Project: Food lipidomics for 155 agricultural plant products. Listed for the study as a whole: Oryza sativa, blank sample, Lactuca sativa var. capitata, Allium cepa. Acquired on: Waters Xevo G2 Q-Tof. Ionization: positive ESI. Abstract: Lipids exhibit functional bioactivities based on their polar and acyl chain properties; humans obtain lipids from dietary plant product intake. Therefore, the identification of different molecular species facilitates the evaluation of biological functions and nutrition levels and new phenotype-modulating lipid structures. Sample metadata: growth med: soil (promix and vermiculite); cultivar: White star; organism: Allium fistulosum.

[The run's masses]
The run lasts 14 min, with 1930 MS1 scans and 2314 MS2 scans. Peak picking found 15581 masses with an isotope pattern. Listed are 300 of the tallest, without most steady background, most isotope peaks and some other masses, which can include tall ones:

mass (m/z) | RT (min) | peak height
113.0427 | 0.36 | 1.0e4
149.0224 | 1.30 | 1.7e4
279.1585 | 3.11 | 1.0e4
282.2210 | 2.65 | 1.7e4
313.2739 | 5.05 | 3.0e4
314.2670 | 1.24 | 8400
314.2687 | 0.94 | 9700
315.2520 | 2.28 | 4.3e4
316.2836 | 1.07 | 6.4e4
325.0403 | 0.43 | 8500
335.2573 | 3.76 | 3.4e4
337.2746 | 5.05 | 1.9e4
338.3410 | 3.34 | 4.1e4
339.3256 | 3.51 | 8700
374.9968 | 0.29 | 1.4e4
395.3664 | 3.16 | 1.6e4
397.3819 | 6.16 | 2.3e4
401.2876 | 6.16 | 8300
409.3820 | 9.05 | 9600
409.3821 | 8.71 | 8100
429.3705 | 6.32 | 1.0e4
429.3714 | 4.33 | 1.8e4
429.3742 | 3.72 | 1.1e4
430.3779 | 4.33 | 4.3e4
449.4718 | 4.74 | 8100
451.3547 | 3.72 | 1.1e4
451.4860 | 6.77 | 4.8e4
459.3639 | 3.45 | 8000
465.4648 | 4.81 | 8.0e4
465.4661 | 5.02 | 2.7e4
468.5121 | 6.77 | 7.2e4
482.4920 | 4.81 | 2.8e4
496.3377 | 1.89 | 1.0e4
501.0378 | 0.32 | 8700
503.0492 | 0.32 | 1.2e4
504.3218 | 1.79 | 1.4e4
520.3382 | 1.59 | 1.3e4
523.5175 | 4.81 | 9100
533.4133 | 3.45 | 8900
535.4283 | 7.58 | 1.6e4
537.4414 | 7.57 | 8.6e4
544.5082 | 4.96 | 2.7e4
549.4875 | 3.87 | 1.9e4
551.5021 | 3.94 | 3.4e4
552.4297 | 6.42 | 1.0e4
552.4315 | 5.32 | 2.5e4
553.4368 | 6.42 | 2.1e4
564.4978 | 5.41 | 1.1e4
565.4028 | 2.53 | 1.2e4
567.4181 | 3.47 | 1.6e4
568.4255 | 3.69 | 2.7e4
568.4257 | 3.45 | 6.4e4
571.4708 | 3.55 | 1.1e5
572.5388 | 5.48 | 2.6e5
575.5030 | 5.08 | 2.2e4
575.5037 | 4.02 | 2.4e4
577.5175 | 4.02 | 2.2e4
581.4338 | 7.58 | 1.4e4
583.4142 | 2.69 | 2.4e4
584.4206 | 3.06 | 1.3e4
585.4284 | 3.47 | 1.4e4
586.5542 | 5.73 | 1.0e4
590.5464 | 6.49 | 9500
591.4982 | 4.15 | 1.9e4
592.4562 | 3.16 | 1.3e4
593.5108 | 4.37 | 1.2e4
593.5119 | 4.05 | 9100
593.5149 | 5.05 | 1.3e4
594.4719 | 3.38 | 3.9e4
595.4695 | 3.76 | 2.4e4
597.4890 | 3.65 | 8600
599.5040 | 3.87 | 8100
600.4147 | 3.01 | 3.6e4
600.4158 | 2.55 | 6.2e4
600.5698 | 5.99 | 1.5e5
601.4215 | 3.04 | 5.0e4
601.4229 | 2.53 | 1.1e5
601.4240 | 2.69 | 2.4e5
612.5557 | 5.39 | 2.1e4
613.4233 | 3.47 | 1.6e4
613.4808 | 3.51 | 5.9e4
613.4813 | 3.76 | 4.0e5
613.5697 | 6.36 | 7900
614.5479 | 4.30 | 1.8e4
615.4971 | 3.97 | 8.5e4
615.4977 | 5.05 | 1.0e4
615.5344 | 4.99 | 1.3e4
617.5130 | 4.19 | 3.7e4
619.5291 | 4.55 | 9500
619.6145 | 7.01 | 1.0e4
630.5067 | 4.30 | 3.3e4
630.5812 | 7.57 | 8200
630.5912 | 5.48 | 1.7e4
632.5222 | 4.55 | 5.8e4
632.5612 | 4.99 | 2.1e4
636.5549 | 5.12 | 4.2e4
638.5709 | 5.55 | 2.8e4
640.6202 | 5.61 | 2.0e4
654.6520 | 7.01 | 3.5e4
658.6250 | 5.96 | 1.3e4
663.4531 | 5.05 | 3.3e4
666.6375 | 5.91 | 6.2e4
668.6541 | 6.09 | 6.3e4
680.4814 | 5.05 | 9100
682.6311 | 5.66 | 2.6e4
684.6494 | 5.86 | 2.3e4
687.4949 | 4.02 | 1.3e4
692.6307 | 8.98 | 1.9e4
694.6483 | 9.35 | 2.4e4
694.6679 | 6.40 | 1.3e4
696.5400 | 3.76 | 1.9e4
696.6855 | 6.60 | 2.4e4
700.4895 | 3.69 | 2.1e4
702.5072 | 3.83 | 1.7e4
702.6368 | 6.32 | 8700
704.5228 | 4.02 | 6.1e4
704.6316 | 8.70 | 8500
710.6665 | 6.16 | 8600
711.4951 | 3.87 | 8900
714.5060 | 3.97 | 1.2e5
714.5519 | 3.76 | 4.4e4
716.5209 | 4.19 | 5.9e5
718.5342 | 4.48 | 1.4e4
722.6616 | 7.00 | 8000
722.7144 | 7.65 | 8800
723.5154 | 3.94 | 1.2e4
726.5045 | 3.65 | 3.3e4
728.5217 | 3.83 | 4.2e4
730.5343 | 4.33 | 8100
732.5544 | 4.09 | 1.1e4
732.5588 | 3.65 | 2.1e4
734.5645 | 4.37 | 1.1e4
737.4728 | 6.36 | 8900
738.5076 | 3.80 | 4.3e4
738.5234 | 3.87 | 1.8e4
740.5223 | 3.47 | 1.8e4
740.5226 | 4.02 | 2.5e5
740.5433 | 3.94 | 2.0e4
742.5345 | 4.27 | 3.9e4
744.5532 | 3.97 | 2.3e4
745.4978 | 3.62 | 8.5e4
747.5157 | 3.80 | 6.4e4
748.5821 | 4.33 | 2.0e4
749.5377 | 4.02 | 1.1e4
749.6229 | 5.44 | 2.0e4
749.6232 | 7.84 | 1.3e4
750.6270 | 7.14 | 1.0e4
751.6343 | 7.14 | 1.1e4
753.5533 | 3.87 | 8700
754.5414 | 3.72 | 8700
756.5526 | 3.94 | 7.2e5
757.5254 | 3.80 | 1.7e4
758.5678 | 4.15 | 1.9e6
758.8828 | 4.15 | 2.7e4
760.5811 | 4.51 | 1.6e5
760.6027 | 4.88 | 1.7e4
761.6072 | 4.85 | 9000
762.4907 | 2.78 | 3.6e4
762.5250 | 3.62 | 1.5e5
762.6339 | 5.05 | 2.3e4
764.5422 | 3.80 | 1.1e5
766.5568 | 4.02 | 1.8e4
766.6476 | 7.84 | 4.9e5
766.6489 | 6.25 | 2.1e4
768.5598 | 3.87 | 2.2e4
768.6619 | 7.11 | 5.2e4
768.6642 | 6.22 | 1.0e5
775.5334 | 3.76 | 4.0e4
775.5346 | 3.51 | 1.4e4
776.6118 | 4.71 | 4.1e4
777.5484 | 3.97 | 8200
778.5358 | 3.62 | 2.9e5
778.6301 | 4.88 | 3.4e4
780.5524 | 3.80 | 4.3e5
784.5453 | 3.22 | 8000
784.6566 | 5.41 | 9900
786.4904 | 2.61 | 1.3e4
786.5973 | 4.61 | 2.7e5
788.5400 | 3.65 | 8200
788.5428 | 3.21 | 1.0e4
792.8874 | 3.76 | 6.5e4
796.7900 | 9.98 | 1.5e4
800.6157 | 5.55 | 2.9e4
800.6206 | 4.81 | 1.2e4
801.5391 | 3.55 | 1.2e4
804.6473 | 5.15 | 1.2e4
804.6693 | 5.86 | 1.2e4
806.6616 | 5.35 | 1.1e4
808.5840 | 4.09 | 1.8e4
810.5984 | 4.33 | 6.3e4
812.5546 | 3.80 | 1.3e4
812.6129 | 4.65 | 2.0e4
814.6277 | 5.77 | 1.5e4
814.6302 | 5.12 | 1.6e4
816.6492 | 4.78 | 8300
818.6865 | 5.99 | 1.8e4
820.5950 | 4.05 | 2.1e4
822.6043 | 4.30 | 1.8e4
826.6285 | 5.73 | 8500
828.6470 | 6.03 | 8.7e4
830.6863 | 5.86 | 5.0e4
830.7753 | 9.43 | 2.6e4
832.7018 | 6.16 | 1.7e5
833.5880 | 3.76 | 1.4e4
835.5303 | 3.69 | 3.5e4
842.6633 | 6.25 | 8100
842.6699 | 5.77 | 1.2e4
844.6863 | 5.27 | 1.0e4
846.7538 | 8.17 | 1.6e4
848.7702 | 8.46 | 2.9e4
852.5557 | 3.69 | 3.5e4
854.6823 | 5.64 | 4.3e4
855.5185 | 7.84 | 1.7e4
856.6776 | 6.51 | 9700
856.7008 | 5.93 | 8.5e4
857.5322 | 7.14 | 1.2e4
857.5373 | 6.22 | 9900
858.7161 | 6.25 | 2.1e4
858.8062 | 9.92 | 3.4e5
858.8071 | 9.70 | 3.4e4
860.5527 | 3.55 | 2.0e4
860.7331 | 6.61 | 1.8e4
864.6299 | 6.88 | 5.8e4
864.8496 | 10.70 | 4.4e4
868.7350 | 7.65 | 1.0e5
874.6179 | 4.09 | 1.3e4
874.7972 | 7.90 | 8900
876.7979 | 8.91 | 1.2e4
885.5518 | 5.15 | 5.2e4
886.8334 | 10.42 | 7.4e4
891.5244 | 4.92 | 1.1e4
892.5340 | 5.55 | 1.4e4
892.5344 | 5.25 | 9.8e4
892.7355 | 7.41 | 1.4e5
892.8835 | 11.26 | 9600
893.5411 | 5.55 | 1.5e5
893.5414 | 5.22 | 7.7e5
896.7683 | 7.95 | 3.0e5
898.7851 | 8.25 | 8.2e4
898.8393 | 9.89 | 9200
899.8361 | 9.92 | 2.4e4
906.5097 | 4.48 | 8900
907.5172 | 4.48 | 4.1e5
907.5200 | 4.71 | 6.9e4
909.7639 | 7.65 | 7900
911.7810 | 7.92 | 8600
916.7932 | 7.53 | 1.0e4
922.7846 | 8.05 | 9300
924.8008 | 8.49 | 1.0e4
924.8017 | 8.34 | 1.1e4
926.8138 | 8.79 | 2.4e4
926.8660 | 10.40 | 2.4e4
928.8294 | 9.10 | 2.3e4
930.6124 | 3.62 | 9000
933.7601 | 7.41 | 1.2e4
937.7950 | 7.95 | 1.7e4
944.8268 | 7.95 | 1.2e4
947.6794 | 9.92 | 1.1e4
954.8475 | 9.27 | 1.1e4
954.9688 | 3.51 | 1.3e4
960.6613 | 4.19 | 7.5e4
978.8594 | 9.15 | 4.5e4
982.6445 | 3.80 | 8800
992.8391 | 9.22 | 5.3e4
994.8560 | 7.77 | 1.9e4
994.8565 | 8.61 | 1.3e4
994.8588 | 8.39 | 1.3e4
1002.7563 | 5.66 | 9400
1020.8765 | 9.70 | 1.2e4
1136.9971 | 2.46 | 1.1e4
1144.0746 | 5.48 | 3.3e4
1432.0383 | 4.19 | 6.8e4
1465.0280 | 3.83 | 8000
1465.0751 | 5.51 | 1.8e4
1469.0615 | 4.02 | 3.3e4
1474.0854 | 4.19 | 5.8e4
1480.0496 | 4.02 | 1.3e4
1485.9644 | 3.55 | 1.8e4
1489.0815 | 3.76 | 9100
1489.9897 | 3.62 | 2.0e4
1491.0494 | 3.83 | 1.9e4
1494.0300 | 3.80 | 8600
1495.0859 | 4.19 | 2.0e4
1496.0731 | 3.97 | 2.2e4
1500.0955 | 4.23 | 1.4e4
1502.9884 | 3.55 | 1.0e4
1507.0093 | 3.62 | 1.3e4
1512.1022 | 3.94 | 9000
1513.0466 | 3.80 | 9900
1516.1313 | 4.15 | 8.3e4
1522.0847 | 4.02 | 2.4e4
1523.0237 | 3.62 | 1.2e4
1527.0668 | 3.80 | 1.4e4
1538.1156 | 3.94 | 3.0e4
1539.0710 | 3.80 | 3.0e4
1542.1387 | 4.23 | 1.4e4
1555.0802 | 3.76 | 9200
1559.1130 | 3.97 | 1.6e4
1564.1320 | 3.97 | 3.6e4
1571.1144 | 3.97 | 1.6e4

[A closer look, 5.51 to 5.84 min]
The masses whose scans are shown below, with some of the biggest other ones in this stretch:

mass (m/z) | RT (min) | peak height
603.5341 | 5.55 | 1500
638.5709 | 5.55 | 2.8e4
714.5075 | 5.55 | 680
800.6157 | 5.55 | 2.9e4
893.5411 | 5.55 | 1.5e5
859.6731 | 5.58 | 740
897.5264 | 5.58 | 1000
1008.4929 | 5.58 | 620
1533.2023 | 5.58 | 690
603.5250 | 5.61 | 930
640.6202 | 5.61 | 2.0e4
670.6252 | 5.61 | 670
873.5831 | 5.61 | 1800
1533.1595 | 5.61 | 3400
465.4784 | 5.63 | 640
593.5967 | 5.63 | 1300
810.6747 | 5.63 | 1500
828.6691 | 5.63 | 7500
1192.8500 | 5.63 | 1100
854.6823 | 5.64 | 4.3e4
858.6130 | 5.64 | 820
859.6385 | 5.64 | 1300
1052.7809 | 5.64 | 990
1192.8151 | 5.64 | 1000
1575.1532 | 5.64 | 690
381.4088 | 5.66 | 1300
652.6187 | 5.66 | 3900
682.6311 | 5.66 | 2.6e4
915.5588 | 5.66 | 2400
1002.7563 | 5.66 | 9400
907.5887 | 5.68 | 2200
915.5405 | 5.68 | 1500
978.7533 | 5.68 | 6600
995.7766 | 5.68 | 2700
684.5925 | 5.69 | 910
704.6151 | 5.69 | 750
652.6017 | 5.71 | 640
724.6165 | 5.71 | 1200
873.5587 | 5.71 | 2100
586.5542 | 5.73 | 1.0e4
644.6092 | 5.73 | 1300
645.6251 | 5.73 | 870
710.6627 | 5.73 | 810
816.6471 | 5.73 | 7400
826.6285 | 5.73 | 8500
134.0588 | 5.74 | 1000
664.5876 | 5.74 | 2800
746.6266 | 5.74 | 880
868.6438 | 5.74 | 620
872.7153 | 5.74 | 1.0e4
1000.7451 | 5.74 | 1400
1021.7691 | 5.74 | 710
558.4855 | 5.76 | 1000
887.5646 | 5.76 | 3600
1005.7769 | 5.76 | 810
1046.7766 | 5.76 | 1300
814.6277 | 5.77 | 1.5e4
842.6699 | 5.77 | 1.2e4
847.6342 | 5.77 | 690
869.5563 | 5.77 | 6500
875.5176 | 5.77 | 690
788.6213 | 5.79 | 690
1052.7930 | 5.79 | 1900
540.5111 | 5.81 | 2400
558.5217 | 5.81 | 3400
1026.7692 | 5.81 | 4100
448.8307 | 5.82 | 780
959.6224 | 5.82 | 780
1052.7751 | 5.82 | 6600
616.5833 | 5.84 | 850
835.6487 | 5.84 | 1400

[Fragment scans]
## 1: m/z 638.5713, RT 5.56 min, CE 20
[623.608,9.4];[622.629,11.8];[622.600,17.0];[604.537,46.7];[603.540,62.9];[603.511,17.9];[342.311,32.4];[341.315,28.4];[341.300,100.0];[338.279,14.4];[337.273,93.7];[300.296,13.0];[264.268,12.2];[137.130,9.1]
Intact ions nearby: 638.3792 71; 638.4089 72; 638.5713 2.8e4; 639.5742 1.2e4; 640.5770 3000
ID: The ion is C39H76NO5+. A better scan would help confirm this.

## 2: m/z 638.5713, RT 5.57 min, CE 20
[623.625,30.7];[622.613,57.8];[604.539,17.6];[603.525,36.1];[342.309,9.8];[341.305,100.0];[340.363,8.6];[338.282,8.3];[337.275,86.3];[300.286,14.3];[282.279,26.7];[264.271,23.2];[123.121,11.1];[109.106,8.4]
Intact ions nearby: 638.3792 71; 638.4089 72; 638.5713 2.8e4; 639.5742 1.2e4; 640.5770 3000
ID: The ion is C39H76NO5+.

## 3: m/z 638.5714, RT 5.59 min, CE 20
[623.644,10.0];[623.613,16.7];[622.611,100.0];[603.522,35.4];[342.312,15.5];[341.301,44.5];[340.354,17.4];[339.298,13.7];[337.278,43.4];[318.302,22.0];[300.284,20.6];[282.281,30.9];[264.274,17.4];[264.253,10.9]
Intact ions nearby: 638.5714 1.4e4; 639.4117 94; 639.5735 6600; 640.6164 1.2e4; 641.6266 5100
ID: Tentative composition C39H76NO5+. Some main peaks are unassigned, so the spectrum may be mixed.

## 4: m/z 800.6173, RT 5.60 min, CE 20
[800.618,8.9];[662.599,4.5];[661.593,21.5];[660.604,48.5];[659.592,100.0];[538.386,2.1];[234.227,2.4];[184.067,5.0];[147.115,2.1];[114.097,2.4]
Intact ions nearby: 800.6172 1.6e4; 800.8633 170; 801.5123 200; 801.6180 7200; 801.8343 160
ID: The ion is C45H87NO8P+. A better scan would help confirm this.

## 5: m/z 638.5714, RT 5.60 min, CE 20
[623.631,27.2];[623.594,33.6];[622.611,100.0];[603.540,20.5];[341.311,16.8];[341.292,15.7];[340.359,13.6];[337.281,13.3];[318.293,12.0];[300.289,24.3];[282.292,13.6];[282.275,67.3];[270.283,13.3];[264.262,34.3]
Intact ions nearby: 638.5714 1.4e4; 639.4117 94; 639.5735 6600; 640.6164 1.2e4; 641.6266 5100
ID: Tentative composition C39H76NO5+. Some main peaks are unassigned, so the spectrum may be mixed.

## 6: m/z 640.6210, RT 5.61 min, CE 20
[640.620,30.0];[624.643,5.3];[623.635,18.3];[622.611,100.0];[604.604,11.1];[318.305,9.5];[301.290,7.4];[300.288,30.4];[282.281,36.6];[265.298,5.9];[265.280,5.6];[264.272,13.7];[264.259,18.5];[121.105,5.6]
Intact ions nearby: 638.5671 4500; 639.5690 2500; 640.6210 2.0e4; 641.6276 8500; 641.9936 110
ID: Tentative composition C40H82NO4+.

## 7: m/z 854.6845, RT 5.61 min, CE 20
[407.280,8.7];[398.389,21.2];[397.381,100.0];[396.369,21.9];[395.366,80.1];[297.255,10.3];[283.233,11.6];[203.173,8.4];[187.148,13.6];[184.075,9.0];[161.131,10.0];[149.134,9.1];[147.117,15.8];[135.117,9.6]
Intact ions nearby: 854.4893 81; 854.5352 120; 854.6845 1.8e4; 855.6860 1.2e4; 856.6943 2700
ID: The ion is C53H92NO7+. A better scan would help confirm this.

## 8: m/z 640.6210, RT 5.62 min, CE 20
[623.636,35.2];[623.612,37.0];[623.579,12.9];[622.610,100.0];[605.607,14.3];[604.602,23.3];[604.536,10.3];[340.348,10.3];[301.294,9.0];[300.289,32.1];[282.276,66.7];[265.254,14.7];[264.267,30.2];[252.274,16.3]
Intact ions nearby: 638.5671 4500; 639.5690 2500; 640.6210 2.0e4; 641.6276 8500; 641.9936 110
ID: The ion is C40H82NO4+. A better scan would help confirm this.

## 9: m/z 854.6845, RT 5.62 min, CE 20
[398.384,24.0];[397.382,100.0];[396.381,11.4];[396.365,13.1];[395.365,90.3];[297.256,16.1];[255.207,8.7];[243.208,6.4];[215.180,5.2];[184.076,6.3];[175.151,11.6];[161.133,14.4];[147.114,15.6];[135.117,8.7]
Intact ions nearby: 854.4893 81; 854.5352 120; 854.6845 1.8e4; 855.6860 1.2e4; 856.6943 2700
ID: The ion is C53H92NO7+. A better scan would help confirm this.

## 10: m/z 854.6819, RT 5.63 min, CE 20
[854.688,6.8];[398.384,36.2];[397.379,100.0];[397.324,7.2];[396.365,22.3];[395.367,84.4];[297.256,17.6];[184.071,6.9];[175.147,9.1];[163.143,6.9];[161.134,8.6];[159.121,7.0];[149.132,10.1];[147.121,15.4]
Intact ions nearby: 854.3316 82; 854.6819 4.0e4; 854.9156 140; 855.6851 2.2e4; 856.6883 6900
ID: The ion is C53H92NO7+. A better scan would help confirm this.

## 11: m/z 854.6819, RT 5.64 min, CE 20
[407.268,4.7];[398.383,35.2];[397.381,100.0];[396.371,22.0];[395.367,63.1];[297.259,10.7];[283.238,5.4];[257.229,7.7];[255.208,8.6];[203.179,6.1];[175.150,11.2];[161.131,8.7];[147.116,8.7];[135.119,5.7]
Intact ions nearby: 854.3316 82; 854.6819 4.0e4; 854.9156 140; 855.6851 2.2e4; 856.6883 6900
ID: The ion is C53H92NO7+. A better scan would help confirm this.

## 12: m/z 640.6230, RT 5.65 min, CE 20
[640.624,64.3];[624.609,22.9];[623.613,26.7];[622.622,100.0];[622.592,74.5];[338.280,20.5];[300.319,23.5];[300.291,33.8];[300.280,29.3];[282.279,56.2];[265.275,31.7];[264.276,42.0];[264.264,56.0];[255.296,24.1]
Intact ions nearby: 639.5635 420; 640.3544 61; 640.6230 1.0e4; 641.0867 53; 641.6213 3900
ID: Tentative composition C40H82NO4+.

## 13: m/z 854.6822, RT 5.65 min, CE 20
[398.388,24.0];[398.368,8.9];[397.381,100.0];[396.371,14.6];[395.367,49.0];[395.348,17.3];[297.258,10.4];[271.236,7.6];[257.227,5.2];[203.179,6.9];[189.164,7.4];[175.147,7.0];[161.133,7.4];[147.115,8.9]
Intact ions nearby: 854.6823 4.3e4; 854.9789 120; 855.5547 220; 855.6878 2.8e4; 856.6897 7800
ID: The ion is C53H92NO7+. A better scan would help confirm this.

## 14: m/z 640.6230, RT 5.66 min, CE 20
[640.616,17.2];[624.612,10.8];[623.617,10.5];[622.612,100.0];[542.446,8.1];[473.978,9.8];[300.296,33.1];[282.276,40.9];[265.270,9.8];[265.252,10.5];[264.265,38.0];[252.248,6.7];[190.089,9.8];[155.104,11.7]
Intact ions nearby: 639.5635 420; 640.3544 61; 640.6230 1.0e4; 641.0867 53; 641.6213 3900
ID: Likely formula C40H81NO4 ([M+H]+, ion C40H82NO4+).

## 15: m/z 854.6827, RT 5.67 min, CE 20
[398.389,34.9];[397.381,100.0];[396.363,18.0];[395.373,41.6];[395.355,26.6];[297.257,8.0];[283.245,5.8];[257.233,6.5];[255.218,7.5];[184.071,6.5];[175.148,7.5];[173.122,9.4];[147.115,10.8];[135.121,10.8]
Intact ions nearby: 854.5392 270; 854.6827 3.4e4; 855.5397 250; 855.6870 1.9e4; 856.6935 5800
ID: The ion is C53H92NO7+.

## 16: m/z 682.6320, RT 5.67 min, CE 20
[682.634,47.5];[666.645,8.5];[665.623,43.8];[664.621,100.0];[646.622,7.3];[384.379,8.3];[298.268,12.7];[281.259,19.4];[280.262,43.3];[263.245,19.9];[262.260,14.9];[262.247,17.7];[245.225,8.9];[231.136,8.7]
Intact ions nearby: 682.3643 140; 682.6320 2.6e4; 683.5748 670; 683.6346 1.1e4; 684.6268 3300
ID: The ion is C42H84NO5+. A better scan would help confirm this.

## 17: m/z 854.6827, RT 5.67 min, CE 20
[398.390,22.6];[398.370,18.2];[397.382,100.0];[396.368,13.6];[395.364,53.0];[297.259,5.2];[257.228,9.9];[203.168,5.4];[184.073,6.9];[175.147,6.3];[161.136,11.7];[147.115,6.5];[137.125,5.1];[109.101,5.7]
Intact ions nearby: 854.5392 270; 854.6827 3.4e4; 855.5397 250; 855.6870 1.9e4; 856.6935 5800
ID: Likely formula C53H88O7 ([M+NH4]+, ion C53H92NO7+). (p = 0.82). Class: Steroids and steroid derivatives. A better scan would help confirm this.
Fragment ions:
- 398.390: C29H50+•
- 397.382: C29H49+
- 297.259: C22H33+
- 175.147: C13H19+
- 109.101: C8H13+
Ranked candidates for C53H88O7 [M+NH4]+:
- CCC=CCC=CCC=CCCCCCCCC(=O)OCC1OC(OC2CCC3(C)C(=CCC4C3CCC3(C)C(C(C)CCC(CC)C(C)C)CCC43)C2)C(O)C(O)C1O 13%
- CC=C(CCC(C)C1CCC2C3CC=C4CC(OC5OC(COC(=O)CCCCCCCC=CCC=CCCCCC)C(O)C(O)C5O)CCC4(C)C3CCC12C)C(C)C 3%
- other 84%

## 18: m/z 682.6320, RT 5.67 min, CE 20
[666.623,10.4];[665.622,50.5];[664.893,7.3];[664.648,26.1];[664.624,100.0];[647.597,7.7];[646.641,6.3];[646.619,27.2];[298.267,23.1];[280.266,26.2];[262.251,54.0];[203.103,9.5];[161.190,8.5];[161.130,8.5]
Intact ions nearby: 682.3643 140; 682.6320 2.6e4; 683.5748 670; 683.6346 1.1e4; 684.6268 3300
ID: The ion is C42H84NO5+. A better scan would help confirm this.

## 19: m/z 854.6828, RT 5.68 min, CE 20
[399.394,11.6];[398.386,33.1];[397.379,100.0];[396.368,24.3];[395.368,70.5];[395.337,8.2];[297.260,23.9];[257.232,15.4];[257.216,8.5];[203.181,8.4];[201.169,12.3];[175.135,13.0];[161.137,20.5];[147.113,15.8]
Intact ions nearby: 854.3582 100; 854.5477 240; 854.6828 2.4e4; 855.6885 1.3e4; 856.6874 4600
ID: Tentative composition C53H92NO7+. A better scan would help confirm this. Some main peaks are unassigned, so the spectrum may be mixed.

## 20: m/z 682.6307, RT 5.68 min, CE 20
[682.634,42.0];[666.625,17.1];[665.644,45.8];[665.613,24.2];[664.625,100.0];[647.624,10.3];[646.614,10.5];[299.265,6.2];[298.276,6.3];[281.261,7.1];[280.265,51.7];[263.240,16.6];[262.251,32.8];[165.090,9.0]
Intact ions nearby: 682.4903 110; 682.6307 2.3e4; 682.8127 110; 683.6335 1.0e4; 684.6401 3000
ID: The ion is C42H84NO5+. A better scan would help confirm this.

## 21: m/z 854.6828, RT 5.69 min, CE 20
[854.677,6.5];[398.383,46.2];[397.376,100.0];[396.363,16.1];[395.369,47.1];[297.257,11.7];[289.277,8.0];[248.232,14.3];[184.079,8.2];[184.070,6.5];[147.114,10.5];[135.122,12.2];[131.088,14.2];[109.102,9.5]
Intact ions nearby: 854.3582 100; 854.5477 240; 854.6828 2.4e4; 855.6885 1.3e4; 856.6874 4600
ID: Tentative composition C53H92NO7+. A better scan would help confirm this. Some main peaks are unassigned, so the spectrum may be mixed.

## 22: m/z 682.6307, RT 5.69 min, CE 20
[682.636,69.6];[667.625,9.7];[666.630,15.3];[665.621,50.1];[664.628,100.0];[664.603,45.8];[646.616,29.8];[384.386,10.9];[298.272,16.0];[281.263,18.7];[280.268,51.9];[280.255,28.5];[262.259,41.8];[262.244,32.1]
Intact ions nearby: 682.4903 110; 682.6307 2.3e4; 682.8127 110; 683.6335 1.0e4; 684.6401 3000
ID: The ion is C42H84NO5+. A better scan would help confirm this.

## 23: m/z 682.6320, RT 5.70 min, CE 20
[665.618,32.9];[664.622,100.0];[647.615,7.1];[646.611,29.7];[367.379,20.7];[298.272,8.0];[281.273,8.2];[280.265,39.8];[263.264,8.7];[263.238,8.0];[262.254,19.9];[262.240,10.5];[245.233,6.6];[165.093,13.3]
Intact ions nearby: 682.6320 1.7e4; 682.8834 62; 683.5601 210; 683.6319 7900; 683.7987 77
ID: The ion is C42H84NO5+. A better scan would help confirm this.

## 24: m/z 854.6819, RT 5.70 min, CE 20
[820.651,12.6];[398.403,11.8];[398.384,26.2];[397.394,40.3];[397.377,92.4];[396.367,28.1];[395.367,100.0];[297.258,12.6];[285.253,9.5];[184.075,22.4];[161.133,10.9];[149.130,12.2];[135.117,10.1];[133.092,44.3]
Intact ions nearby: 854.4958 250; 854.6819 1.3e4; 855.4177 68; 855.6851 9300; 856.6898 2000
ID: The ion is C53H92NO7+. A better scan would help confirm this.

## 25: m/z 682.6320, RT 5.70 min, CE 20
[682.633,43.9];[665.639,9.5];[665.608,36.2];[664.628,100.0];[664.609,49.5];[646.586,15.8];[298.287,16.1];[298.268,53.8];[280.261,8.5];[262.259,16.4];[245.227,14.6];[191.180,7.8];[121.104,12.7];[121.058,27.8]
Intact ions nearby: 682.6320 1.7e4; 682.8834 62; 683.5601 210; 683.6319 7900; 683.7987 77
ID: The ion is C42H84NO5+. A better scan would help confirm this.

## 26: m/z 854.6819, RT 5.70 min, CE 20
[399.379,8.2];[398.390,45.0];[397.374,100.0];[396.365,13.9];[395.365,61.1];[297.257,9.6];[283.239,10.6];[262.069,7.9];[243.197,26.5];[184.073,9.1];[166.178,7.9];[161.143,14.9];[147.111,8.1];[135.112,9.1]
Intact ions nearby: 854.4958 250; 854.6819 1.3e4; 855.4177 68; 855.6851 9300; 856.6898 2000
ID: Tentative composition C53H92NO7+. A better scan would help confirm this.

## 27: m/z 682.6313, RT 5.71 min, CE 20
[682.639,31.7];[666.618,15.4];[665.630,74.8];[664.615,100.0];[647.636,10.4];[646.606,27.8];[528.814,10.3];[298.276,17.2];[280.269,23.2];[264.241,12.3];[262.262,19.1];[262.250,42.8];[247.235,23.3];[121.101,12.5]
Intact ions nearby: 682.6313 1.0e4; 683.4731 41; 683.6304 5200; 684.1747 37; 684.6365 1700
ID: The ion is C42H84NO5+. A better scan would help confirm this.

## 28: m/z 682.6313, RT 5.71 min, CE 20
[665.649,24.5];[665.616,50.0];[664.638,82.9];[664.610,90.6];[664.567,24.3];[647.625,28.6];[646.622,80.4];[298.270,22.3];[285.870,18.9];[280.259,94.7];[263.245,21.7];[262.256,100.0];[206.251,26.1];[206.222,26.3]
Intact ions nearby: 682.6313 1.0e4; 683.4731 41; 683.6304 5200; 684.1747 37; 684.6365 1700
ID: Tentative composition C42H84NO5+. A better scan would help confirm this. Some main peaks are unassigned, so the spectrum may be mixed.

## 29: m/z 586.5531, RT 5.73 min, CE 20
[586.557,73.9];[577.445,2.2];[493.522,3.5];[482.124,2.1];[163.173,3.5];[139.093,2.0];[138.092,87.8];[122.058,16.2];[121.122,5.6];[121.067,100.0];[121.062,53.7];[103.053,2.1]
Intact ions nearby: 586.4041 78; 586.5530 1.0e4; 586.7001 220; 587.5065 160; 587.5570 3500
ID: The ion is C39H72NO2+. A better scan would help confirm this.

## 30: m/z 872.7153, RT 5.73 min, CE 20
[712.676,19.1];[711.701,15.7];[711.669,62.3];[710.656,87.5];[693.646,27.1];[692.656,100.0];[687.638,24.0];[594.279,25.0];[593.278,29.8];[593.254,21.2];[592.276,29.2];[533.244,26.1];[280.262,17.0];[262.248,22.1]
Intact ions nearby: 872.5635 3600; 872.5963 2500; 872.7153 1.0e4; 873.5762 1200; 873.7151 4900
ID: The ion is C50H98NO10+. A better scan would help confirm this.

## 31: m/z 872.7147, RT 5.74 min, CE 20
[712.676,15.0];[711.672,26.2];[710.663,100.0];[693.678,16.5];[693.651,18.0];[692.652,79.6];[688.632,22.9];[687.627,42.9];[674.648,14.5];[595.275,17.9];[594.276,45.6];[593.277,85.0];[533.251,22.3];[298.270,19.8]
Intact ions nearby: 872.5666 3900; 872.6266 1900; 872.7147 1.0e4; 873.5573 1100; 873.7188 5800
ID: The ion is C50H98NO10+.

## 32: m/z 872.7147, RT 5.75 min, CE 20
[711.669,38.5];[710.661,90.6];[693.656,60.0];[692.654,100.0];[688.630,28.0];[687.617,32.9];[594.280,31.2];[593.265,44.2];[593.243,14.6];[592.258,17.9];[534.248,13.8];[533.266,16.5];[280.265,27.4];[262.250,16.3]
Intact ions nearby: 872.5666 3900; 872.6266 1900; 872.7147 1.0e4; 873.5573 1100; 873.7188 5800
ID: Tentatively the lipid HexCer 44:1;O4 (C50H97NO10, [M+H]+).

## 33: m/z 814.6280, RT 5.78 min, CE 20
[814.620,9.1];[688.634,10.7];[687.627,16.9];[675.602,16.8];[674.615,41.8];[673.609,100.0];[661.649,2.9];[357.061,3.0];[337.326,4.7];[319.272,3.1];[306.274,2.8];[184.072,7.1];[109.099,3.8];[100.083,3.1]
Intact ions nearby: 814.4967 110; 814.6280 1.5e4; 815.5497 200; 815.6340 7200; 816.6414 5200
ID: The ion is C46H89NO8P+.

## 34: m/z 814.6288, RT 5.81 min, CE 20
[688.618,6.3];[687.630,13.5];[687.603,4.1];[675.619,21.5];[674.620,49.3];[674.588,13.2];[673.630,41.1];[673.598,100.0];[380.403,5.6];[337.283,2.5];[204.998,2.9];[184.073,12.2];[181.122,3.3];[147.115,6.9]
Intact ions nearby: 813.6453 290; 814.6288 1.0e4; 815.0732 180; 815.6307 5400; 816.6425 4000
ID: The ion is C46H89NO8P+. (p = 0.95). Class: Glycerophospholipids. A better scan would help confirm this.
Fragment ions:
- 687.630: C45H83O4+
- 674.620: C40H85NO4P+
- 184.073: C5H15NO4P+

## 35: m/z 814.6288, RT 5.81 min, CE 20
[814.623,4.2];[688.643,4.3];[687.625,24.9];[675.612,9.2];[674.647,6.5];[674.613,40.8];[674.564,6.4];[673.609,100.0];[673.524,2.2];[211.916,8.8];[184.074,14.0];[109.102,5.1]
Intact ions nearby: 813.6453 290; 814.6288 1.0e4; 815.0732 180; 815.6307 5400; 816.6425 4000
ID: The ion is C46H89NO8P+.

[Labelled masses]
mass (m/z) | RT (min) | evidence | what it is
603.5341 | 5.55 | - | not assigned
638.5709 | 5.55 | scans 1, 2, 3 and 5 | probably C39H76NO5+
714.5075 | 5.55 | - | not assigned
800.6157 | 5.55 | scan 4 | probably C45H87NO8P+
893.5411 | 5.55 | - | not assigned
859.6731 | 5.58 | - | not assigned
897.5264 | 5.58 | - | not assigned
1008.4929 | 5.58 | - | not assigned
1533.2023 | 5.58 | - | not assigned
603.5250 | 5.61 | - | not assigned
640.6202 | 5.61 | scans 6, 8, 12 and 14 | probably C40H81NO4 [M+H]+
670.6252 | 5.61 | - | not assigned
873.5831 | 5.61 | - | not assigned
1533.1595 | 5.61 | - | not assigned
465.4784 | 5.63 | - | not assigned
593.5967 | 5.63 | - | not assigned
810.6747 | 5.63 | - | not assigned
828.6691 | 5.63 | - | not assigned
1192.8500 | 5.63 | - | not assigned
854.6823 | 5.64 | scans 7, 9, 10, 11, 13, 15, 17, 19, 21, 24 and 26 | probably C53H88O7 [M+NH4]+
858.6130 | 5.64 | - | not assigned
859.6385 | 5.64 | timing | probably [M+Na]+ of the molecule that gives 854.6823 (C53H88O7)
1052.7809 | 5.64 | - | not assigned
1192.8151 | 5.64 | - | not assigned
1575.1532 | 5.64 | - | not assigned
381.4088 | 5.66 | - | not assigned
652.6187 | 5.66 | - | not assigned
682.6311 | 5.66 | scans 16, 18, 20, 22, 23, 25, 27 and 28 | probably C42H84NO5+
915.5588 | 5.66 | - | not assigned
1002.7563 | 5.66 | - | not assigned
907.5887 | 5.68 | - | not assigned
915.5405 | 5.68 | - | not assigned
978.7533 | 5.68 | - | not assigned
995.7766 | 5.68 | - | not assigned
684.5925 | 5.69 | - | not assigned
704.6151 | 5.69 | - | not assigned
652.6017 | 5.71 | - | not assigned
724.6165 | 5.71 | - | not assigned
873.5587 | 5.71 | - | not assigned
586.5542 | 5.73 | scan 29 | probably C39H72NO2+
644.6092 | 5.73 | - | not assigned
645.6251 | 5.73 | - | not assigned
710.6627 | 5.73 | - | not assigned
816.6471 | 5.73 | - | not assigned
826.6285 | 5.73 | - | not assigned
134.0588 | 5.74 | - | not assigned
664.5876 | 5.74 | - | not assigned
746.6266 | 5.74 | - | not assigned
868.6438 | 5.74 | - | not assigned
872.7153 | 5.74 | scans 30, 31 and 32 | tentatively HexCer 44:1;O4, C50H97NO10 [M+H]+
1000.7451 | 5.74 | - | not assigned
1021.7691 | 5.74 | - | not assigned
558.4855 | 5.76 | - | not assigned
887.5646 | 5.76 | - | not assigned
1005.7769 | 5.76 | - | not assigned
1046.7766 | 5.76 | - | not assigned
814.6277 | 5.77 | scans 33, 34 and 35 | probably C46H89NO8P+
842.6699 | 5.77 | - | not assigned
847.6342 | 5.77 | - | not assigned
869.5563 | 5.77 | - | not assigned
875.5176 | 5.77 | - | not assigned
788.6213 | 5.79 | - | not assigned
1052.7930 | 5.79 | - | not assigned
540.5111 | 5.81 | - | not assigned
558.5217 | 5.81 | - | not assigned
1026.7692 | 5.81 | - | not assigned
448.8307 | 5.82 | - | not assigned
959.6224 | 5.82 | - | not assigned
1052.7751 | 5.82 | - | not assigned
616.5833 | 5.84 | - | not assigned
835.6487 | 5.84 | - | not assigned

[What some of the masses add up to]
- At 5.64 min, 2 masses probably come from one molecule, C53H88O7: 854.6823 [M+NH4]+ and 859.6385 [M+Na]+.